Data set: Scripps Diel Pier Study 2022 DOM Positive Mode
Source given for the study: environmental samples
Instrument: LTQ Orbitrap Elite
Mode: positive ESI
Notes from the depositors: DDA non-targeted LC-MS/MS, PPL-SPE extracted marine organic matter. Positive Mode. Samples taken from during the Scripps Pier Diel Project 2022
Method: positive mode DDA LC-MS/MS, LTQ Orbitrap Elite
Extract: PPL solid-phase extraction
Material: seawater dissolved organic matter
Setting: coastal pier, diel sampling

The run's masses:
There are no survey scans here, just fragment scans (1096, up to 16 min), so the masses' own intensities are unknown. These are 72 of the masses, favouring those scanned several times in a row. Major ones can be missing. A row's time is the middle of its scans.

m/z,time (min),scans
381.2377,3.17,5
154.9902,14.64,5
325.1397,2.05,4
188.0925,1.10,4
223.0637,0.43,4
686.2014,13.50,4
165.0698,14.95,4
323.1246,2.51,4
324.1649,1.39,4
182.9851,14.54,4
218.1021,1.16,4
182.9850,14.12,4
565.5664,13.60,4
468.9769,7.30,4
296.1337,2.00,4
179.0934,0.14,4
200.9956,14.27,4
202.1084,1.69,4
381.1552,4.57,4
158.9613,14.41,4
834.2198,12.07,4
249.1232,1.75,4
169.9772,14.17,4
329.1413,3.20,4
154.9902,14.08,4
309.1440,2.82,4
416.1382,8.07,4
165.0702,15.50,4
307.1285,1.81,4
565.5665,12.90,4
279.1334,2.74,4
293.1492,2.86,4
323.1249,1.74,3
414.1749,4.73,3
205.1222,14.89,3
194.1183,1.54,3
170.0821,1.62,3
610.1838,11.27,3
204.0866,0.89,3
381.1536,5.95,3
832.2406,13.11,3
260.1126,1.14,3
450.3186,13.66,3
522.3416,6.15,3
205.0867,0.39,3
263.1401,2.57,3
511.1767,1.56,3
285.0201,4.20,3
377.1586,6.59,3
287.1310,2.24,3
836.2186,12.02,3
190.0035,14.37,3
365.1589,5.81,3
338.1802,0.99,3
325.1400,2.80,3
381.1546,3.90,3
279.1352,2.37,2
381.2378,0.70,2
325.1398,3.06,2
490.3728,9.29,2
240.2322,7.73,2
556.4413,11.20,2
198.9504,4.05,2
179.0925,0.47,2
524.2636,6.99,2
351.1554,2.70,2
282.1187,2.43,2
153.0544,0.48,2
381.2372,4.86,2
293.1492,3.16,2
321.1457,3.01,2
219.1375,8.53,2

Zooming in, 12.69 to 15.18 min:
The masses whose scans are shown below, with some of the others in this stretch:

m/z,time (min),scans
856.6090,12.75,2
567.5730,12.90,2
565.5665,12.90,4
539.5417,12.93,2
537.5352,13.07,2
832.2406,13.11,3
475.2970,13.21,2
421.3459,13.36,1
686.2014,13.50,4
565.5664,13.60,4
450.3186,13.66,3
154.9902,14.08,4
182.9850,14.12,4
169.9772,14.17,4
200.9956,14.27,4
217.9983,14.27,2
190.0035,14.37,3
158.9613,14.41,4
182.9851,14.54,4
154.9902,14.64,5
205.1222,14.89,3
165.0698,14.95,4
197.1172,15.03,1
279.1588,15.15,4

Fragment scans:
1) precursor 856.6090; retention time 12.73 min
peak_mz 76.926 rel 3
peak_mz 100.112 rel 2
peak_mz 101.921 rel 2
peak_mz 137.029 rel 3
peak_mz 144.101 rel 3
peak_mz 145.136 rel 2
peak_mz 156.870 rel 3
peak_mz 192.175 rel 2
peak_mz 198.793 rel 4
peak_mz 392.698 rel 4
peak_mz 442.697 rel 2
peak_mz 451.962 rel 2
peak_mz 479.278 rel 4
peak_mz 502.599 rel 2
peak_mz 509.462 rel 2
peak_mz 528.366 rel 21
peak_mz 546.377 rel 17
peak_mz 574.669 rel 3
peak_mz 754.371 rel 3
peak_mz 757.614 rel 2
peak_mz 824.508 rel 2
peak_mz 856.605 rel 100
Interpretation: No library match. Formula: undetermined. Small ions: 144.101 C7H14NO2+, 100.112 C6H14N+.

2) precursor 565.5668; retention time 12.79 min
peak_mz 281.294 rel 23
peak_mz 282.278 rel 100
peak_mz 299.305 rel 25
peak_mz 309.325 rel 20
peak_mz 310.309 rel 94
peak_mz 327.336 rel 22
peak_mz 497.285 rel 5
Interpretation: [M+H]+ of C36H72N2O2; probably N-[2-(hexadecanoylamino)ethyl]octadecanamide, CCCCCCCCCCCCCCCCCC(=O)NCCNC(=O)CCCCCCCCCCCCCCC or a near isomer. Likely class: Fatty Acyls.
Fragment ions: 281.294: C18H37N2+; 282.278: C18H36NO+; 299.305: C18H39N2O+; 309.325: C20H41N2+; 310.309: C20H40NO+; 327.336: C20H43N2O+

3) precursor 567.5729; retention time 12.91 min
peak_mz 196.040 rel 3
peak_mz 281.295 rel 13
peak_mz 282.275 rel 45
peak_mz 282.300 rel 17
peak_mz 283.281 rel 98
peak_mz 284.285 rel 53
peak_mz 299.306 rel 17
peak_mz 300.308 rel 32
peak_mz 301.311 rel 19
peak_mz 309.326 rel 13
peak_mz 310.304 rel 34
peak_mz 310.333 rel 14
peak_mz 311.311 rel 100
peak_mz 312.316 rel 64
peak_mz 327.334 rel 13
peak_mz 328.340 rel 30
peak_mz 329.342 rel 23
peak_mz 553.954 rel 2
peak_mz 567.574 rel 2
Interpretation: The ion is C36H73N2O2+. The selected precursor is its M+2 isotope peak.

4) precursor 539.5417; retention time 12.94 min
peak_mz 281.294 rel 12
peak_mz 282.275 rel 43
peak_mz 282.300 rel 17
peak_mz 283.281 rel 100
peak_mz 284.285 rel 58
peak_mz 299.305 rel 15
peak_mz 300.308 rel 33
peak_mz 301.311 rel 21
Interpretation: Best ion formula, uncertain: C34H69N2O2+. The selected precursor is its M+2 isotope peak.

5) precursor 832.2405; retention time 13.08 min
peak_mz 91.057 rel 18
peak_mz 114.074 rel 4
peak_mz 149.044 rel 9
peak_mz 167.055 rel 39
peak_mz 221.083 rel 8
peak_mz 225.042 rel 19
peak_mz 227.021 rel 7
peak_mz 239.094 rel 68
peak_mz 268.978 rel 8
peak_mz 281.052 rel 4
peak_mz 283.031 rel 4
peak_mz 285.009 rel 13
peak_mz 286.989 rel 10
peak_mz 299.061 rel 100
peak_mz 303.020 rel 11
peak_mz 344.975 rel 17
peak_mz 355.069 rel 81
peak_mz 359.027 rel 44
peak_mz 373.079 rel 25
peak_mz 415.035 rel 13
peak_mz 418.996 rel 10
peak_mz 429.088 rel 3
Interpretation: Likely siloxane background ion.

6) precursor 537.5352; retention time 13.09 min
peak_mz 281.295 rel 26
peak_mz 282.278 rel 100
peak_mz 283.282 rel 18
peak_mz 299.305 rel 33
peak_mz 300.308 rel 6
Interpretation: [M+H]+ of C34H68N2O2; a weak lead is N-[2-(hexadecanoylamino)ethyl]hexadecanamide, CCCCCCCCCCCCCCCC(=O)NCCNC(=O)CCCCCCCCCCCCCCC or something close to it. Likely class: Fatty Acyls.
Fragment ions: 281.295: C18H37N2+; 282.278: C18H36NO+; 299.305: C18H39N2O+

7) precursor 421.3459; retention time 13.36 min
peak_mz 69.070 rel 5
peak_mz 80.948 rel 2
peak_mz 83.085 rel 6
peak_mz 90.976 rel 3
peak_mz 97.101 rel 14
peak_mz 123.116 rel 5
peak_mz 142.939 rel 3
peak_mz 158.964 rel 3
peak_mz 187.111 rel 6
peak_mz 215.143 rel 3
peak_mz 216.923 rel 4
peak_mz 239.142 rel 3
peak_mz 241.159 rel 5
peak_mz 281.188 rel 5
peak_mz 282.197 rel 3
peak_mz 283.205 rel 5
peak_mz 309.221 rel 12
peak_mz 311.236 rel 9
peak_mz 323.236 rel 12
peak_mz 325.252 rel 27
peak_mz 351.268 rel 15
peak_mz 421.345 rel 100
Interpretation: The ion is C30H45O+.
Fragment ions: 69.070: C5H9+; 83.085: C6H11+; 97.101: C7H13+; 123.116: C9H15+; 187.111: C13H15O+; 215.143: C15H19O+; 239.142: C17H19O+; 281.188: C20H25O+; 282.197: C20H26O+•; 283.205: C20H27O+; 309.221: C22H29O+; 311.236: C22H31O+; 323.236: C23H31O+ (C7H14 lost); 325.252: C23H33O+ (C7H12 lost); 351.268: C25H35O+ (C5H10 lost); 421.345: C30H45O+ precursor

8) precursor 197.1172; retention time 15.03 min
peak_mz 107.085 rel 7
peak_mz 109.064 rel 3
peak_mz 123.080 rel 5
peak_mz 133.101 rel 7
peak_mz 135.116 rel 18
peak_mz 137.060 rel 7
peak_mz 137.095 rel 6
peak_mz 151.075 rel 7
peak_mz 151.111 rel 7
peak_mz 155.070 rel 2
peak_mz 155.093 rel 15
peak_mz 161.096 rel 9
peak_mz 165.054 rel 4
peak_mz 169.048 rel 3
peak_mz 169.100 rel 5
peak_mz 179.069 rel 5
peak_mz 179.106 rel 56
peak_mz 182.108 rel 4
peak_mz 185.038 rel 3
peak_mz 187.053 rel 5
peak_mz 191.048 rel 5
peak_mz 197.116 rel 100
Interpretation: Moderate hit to Loliolide, CC1(C)CC(O)CC2(C)OC(=O)C=C12; C11H16O3 as [M+H]+. The formula is firmer than the structure. (Benzofurans).
Fragment ions: 107.085: C8H11+ (C3H6O3 lost); 109.064: C7H9O+ (C4H8O2 lost); 123.080: C8H11O+ (C3H6O2 lost); 133.101: C10H13+ (CH2O2 + H2O lost); 135.116: C10H15+ (CH2O3 lost); 137.060: C8H9O2+ (C3H8O lost); 137.095: C9H13O+ (C2H4O2 lost); 151.075: C9H11O2+ (C2H6O lost); 151.111: C10H15O+ (CH2O2 lost); 161.096: C11H13O+ (2 H2O lost); 179.106: C11H15O2+ (H2O lost); 197.116: C11H17O3+ precursor

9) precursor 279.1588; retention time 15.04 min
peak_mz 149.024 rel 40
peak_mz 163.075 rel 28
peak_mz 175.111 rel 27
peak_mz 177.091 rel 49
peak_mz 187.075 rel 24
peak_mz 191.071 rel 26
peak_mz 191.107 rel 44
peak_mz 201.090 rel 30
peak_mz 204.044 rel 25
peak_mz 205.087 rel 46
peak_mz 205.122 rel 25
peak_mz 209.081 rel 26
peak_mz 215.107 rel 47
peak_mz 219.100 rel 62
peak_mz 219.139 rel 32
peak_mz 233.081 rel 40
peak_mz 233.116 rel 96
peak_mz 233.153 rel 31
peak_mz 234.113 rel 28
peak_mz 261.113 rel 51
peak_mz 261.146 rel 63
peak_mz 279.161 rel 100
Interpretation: The ion is C16H23O4+.
Fragment ions: 149.024: C8H5O3+; 163.075: C10H11O2+; 175.111: C12H15O+; 177.091: C11H13O2+; 191.107: C12H15O2+ (C4H8O2 lost); 201.090: C13H13O2+; 205.122: C13H17O2+ (C3H6O2 lost); 209.081: C11H13O4+ (C5H10 lost); 219.100: C13H15O3+ (C3H8O lost); 233.116: C14H17O3+ (C2H6O lost); 233.153: C15H21O2+ (CH2O2 lost); 279.161: C16H23O4+ precursor

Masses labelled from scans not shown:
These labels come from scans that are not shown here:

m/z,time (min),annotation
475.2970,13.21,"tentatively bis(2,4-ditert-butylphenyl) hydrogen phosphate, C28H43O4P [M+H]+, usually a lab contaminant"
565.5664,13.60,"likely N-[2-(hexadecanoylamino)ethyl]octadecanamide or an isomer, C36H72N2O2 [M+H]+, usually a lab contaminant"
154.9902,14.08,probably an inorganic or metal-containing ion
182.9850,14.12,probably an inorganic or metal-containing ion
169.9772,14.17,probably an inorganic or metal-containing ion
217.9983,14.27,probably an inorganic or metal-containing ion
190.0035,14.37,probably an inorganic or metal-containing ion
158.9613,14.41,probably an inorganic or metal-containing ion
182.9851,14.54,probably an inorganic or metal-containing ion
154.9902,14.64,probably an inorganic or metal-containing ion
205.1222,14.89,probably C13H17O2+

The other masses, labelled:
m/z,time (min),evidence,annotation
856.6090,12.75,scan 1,not assigned
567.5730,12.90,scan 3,perhaps an isotope peak of C36H73N2O2+
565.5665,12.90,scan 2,"likely N-[2-(hexadecanoylamino)ethyl]octadecanamide or an isomer, C36H72N2O2 [M+H]+, usually a lab contaminant"
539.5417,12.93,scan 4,perhaps an isotope peak of C34H69N2O2+
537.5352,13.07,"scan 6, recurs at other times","tentatively N-[2-(hexadecanoylamino)ethyl]hexadecanamide or an isomer, C34H68N2O2 [M+H]+, usually a lab contaminant (perhaps background, or a peak's tail)"
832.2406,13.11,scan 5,probably a siloxane background ion
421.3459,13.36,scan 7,C30H45O+
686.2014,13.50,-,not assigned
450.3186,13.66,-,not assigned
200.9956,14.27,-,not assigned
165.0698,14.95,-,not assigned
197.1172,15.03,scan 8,"tentatively Loliolide or an isomer, C11H16O3 [M+H]+"
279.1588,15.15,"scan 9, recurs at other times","C16H23O4+ (perhaps background, or a peak's tail)"